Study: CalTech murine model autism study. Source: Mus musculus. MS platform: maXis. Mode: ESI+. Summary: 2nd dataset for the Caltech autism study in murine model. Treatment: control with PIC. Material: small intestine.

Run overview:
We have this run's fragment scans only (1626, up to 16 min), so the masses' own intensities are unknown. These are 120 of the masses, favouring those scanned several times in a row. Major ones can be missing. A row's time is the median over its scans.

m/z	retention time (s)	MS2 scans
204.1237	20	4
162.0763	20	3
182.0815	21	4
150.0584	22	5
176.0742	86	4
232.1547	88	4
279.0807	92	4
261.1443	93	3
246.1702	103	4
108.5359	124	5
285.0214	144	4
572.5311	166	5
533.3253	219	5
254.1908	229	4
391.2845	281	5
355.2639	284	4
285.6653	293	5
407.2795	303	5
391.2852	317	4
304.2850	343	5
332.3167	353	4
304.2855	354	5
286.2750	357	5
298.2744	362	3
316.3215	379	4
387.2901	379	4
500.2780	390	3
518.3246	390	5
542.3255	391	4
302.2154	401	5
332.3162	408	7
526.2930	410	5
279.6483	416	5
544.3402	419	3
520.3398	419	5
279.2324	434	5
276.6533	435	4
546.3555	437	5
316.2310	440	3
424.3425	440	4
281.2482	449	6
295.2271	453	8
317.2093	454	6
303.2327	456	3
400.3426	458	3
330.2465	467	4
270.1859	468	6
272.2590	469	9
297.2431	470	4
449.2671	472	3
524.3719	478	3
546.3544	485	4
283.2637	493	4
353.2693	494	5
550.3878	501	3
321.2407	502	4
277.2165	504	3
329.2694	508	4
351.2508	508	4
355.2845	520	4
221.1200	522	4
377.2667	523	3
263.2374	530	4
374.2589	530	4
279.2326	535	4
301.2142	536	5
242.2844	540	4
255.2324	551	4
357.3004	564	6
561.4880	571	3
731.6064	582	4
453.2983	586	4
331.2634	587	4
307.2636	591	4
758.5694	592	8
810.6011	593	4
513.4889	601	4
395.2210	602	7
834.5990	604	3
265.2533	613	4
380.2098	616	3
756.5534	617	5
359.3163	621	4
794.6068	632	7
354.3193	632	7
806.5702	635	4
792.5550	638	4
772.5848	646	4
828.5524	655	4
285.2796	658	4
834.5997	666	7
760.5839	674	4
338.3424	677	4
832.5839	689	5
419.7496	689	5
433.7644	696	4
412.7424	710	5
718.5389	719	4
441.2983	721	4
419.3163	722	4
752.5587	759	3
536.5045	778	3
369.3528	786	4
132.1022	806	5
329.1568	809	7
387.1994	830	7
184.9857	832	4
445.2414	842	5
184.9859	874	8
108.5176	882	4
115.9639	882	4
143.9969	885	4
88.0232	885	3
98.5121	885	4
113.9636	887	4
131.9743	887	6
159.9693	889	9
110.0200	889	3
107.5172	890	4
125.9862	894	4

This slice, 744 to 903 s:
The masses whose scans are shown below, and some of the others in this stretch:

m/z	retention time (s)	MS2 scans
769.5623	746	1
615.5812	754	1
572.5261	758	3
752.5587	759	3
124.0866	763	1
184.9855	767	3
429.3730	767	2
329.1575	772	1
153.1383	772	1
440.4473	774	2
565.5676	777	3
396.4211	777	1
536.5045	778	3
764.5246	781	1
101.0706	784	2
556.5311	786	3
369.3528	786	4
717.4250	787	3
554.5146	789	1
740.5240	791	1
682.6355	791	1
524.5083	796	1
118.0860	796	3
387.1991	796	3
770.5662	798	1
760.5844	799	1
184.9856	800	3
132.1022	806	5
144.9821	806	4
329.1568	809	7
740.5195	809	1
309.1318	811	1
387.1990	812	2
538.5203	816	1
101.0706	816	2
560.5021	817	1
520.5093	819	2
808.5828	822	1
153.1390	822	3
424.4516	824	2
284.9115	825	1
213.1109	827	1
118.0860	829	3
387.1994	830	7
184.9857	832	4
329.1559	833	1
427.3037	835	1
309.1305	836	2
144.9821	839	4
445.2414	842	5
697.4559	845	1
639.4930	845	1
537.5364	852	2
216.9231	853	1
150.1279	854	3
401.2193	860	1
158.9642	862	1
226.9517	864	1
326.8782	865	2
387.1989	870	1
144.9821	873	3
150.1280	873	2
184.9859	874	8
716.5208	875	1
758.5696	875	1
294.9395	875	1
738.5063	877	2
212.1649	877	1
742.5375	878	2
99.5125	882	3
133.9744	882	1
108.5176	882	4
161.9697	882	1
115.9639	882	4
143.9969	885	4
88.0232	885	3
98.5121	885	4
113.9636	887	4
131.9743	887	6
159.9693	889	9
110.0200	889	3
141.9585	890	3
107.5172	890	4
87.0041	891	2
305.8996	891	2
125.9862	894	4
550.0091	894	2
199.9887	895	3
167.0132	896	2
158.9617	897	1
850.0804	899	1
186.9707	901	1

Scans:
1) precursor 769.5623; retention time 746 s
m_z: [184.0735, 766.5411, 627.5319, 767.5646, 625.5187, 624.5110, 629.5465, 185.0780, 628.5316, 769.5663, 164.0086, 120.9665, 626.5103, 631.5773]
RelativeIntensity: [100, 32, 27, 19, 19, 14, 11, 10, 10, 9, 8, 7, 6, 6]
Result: A weak lead: SM 36:1;O2, C41H83N2O6P, [M+K]+. This ion alone may not settle the call. Estimated probability 0.56.

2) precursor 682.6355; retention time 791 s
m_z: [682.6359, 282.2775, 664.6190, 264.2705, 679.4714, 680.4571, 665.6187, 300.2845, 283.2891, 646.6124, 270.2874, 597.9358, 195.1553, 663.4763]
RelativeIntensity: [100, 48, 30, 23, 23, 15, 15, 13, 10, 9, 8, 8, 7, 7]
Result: The ion is C42H84NO5+.

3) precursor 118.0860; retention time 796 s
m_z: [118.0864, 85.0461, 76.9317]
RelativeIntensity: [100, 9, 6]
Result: Best ion formula, uncertain: C5H12NO2+. A better scan would help confirm this.

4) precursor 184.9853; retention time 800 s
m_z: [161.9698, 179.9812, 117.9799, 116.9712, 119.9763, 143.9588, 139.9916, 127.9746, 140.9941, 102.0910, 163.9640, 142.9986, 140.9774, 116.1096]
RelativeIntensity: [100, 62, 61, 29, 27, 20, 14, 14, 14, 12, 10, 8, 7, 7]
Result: Reads as inorganic or metal-containing ion. Estimated probability 0.80.

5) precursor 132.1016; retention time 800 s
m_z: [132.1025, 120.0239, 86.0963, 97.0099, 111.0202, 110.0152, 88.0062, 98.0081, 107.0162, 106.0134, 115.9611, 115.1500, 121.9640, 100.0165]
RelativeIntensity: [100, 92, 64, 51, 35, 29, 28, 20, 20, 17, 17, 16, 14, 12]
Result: The ion is C6H14NO2+. Much of the strong signal is not assigned to this ion.

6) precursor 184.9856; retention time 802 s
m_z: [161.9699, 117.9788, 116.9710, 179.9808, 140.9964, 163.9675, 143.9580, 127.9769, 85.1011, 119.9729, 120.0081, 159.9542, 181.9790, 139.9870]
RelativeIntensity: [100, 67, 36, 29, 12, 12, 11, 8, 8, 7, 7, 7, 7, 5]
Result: Reads as inorganic or metal-containing ion. Estimated probability 0.80.

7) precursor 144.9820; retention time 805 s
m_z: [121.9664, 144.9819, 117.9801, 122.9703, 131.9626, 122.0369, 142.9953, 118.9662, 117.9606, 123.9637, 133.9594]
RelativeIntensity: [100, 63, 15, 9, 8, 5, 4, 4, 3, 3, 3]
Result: Reads as inorganic or metal-containing ion. Estimated probability 0.80.

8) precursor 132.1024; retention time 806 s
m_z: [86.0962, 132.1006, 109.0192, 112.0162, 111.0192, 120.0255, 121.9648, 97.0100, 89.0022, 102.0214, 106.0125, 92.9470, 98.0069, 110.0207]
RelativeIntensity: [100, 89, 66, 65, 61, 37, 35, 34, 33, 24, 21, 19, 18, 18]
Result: [M+H]+ of C6H13NO2; a weak lead is Leucine, CC(C)CC(N)C(=O)O or something close to it. Much of the strong signal is not assigned to this ion.

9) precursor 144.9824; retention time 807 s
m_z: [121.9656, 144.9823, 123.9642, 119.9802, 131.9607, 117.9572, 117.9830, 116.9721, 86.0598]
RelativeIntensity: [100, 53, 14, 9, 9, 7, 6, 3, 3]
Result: Reads as inorganic or metal-containing ion. Estimated probability 0.80.

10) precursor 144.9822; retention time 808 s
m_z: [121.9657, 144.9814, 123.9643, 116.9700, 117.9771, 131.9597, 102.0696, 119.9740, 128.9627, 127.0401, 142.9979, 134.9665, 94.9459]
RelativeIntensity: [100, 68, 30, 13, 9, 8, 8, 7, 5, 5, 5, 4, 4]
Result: Reads as inorganic or metal-containing ion. Estimated probability 0.80.

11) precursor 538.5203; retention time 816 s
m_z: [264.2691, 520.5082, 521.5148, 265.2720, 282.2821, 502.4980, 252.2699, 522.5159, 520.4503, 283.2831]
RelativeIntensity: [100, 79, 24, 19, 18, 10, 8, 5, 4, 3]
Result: A weak lead: Cer 34:1;O2, C34H67NO3, [M+H]+. This ion alone may not settle the call. Estimated probability 0.54.
Annotated peaks: m/z 520.5082 C34H66NO2+ (loss of H2O); m/z 502.4980 C34H64NO+ (loss of 2 H2O); m/z 264.2691 C18H34N+

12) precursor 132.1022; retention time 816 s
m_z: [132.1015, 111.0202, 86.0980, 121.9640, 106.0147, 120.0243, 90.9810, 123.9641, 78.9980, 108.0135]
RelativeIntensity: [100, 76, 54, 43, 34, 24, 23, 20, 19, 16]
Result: The ion is C6H14NO2+. Much of the strong signal is not assigned to this ion.

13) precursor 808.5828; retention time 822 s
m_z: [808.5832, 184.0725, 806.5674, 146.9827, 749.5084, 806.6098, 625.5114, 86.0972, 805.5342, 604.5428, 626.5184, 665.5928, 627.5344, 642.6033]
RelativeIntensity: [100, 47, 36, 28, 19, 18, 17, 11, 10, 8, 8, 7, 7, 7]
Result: Best ion formula, uncertain: C44H84NNaO8P+. Estimated probability 0.76. Class: Glycerophospholipids.
Annotated peaks: m/z 808.5832 C44H84NNaO8P+ (precursor); m/z 749.5084 C41H75NaO8P+ (loss of C3H9N); m/z 642.6033 C39H80NO5+; m/z 627.5344 C41H71O4+; m/z 86.0972 C5H12N+

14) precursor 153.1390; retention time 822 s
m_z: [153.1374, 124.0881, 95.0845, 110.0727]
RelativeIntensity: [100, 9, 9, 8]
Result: Best ion formula, uncertain: C9H17N2+. A better scan would help confirm this.

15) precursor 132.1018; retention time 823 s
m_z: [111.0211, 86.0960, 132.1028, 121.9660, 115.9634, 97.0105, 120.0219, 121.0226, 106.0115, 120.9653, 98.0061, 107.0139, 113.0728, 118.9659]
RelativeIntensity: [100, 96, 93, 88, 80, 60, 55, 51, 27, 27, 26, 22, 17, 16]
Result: The ion is C6H14NO2+. A better scan would help confirm this. Much of the strong signal is not assigned to this ion.

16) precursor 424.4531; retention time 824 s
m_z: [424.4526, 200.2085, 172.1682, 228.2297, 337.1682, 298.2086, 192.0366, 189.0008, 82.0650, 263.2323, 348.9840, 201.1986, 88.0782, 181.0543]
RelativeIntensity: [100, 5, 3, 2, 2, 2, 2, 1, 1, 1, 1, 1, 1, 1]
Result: Best ion formula, uncertain: C28H58NO+. A better scan would help confirm this.

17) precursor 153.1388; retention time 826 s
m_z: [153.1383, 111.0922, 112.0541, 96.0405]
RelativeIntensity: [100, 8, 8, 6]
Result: The ion is C9H17N2+.

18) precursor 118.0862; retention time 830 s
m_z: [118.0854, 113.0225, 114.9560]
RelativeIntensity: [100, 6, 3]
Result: Best ion formula, uncertain: C5H12NO2+. A better scan would help confirm this.

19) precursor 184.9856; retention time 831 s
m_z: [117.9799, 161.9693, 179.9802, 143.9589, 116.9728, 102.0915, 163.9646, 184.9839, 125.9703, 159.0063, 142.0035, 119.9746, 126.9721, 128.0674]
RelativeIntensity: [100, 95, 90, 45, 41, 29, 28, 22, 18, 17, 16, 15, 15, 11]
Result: Reads as inorganic or metal-containing ion. Estimated probability 0.80.

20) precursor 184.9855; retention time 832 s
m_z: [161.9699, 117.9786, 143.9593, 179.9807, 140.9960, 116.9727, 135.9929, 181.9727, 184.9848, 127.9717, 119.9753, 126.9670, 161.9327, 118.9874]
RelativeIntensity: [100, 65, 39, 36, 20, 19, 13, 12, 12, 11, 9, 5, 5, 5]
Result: Reads as inorganic or metal-containing ion. Estimated probability 0.80.

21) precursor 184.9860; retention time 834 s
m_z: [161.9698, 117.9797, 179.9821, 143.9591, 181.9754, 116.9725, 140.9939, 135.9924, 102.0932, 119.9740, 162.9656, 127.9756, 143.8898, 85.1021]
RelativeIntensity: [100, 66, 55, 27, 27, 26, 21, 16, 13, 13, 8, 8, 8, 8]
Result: Reads as inorganic or metal-containing ion. Estimated probability 0.80.

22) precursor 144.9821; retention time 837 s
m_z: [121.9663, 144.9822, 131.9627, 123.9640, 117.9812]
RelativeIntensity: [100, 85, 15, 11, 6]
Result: Reads as inorganic or metal-containing ion. Estimated probability 0.80.

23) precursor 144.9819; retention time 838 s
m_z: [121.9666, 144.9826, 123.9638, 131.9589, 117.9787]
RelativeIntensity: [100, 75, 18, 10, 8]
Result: Reads as inorganic or metal-containing ion. Estimated probability 0.80.

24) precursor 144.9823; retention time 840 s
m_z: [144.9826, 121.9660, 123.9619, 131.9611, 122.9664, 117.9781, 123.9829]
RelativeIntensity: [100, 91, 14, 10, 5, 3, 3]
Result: Reads as inorganic or metal-containing ion. Estimated probability 0.80.

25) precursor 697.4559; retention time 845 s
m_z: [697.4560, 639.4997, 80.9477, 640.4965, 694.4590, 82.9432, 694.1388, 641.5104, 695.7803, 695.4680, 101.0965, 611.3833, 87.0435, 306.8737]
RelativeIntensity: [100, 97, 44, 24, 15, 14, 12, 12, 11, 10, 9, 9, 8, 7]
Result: Fragments with one fitting formula: 101.0965 C6H13O+, 87.0435 C4H7O2+.

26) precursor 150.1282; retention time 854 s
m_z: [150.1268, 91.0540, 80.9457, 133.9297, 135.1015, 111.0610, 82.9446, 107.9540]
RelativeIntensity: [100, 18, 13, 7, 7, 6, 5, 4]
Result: Best ion formula, uncertain: C10H16N+. A better scan would help confirm this.

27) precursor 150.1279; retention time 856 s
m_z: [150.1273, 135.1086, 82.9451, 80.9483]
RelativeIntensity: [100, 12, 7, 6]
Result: The ion is C10H16N+. A better scan would help confirm this.

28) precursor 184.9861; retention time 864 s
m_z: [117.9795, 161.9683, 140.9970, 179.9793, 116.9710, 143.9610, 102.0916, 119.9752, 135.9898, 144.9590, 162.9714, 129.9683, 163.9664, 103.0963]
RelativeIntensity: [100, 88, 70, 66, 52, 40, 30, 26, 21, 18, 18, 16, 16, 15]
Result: Reads as inorganic or metal-containing ion. Estimated probability 0.80.

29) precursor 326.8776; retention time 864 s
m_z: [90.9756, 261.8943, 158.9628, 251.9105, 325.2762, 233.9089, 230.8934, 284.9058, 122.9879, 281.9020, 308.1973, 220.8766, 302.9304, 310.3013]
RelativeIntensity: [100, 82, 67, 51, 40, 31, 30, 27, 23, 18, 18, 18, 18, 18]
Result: Reads as inorganic or metal-containing ion. Estimated probability 0.65.

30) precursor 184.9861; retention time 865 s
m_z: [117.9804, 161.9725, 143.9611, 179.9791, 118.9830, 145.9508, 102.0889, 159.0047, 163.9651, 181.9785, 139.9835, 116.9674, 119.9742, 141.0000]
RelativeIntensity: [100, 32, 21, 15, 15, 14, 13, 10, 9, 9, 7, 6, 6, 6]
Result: Reads as inorganic or metal-containing ion. Estimated probability 0.80.

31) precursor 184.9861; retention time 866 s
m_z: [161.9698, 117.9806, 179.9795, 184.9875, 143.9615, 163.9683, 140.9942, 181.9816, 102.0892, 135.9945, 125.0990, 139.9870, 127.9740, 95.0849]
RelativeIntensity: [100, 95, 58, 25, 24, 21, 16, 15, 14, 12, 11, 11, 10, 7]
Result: Reads as inorganic or metal-containing ion. Estimated probability 0.80.

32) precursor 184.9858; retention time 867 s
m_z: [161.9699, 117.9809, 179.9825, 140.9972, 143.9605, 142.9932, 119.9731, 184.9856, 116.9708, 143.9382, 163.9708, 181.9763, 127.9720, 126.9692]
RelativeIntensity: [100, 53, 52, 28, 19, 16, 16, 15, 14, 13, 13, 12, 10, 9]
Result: Reads as inorganic or metal-containing ion. Estimated probability 0.80.

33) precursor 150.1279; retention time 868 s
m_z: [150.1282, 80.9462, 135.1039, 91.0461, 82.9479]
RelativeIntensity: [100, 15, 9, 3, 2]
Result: The ion is C10H16N+. A better scan would help confirm this.

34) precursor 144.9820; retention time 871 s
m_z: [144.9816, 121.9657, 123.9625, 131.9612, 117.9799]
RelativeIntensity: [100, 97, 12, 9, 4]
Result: Reads as inorganic or metal-containing ion. Estimated probability 0.80.

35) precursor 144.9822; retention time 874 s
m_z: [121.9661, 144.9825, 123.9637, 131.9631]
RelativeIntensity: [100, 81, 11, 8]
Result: Reads as inorganic or metal-containing ion. Estimated probability 0.80.

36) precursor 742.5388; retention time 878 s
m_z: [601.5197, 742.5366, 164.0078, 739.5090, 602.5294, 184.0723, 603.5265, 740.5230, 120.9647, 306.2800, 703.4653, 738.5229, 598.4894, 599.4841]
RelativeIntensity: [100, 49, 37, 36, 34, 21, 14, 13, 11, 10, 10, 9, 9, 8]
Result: The ion is C41H77NO8P+.

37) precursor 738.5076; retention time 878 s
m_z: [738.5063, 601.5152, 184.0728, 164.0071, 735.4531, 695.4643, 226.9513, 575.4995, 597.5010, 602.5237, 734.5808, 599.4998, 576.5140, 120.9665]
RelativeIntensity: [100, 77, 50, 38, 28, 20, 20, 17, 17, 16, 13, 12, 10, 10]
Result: A weak lead: PE 34:2, C39H74NO8P, [M+Na]+. A better scan would help confirm this. Estimated probability 0.67.
Annotated peaks: m/z 738.5063 C39H74NNaO8P+ (precursor); m/z 695.4643 C37H69NaO8P+ (loss of C2H5N); m/z 601.5152 C37H70NaO4+; m/z 599.4998 C37H68NaO4+; m/z 597.5010 C36H70O4P+; m/z 575.4995 C35H68NaO4+; m/z 164.0071 C6H5NaO4+•

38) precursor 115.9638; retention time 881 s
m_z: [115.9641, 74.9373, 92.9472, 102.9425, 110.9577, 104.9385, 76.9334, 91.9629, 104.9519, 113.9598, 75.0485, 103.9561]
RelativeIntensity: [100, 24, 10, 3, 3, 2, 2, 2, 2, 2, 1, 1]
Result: Reads as inorganic or metal-containing ion. Estimated probability 0.80.

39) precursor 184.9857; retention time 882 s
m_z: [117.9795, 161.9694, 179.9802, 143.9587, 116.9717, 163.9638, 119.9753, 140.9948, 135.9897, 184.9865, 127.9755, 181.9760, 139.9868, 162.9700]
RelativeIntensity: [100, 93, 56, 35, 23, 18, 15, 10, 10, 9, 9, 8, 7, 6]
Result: Reads as inorganic or metal-containing ion. Estimated probability 0.80.

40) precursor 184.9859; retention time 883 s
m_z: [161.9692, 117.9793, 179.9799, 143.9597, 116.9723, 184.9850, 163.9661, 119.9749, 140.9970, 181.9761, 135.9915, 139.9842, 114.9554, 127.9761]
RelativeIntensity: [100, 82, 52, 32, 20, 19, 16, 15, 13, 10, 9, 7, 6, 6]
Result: Reads as inorganic or metal-containing ion. Estimated probability 0.80.

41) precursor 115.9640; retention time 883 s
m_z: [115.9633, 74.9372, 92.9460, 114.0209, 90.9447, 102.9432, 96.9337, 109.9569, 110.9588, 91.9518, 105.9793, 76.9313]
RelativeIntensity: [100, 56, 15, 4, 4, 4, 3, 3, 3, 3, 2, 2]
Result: Reads as inorganic or metal-containing ion. Estimated probability 0.80.

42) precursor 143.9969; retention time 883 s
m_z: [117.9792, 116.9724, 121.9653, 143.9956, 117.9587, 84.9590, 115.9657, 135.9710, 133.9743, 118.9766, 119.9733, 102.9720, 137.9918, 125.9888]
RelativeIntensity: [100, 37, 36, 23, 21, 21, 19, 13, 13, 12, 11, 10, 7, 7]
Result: Reads as inorganic or metal-containing ion. Estimated probability 0.80.

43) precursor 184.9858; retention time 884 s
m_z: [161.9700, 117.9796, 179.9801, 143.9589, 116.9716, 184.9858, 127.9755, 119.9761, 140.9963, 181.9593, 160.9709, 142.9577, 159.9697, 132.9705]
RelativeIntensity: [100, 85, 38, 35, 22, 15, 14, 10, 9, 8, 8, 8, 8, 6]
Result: Reads as inorganic or metal-containing ion. Estimated probability 0.80.

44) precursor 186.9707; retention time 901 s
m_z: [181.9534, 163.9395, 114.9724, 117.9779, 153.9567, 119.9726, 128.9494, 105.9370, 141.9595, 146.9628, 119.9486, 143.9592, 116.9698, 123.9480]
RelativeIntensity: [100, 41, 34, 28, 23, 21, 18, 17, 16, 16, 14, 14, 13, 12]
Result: Reads as inorganic or metal-containing ion. Estimated probability 0.65.

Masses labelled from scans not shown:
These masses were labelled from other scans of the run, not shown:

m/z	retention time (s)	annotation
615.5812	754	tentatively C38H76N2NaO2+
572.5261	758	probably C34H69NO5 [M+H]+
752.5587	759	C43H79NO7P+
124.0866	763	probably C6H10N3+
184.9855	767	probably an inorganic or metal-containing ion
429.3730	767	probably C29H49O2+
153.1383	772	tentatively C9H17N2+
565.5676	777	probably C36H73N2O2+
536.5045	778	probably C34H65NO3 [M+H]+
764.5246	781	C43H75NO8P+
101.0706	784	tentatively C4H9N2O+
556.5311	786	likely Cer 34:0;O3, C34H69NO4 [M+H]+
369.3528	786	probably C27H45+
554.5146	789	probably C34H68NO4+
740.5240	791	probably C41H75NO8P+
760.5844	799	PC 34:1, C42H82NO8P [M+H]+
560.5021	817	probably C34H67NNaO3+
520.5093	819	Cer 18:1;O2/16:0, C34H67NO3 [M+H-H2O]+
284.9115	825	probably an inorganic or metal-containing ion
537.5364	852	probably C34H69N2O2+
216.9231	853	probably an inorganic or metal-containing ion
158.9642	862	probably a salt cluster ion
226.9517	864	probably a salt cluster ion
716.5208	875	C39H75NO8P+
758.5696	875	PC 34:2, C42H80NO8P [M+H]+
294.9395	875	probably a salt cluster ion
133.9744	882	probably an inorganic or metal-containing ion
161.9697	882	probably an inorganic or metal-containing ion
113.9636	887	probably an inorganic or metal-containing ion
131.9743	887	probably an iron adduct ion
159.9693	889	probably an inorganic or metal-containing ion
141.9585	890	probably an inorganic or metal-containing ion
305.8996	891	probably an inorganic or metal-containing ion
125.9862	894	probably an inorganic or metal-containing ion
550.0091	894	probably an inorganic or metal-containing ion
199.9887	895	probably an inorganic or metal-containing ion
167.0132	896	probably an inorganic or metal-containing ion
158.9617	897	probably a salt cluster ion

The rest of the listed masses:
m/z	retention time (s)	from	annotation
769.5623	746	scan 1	tentatively SM 36:1;O2, C41H83N2O6P [M+K]+
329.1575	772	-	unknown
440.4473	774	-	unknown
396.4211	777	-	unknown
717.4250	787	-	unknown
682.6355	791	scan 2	probably C42H84NO5+
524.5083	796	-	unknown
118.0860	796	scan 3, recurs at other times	tentatively C5H12NO2+ (perhaps background, or a peak's tail)
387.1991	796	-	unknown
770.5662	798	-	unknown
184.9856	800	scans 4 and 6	probably an inorganic or metal-containing ion
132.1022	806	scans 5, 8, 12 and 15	tentatively Leucine or an isomer, C6H13NO2 [M+H]+ (the spectrum may be mixed)
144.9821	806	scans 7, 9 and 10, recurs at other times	probably an inorganic or metal-containing ion (perhaps background, or a peak's tail)
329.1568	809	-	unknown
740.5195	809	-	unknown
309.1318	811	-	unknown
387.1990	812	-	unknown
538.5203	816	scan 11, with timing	probably [M+H]+ of the molecule that gives 520.5093 (Cer 18:1;O2/16:0)
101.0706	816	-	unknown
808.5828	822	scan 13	tentatively C44H84NNaO8P+
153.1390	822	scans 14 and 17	tentatively C9H17N2+
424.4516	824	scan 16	tentatively C28H58NO+
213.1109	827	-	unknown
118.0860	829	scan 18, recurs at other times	tentatively C5H12NO2+ (perhaps background, or a peak's tail)
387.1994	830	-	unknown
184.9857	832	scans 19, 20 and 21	probably an inorganic or metal-containing ion
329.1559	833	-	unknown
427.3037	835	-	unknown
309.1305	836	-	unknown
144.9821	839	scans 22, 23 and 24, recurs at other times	probably an inorganic or metal-containing ion (perhaps background, or a peak's tail)
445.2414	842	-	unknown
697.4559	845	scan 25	unknown
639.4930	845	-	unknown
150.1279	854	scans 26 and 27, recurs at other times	tentatively C10H16N+ (perhaps background, or a peak's tail)
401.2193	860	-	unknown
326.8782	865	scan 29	probably an inorganic or metal-containing ion
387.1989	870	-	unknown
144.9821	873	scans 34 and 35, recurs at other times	probably an inorganic or metal-containing ion (perhaps background, or a peak's tail)
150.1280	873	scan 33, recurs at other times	probably C10H16N+ (perhaps background, or a peak's tail)
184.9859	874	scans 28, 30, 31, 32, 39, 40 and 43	probably an inorganic or metal-containing ion
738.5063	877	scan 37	tentatively PE 34:2, C39H74NO8P [M+Na]+
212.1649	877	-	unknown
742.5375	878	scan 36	probably C41H77NO8P+
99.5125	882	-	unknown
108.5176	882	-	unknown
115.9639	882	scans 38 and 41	probably an inorganic or metal-containing ion
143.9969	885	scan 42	probably an inorganic or metal-containing ion
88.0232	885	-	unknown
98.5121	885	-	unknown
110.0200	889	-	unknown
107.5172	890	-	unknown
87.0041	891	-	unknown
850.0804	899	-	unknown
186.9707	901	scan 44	probably an inorganic or metal-containing ion

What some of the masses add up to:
- At 819 s, 2 masses probably come from one molecule, Cer 18:1;O2/16:0 (C34H67NO3): 520.5093 [M+H-H2O]+ and 538.5203 [M+H]+.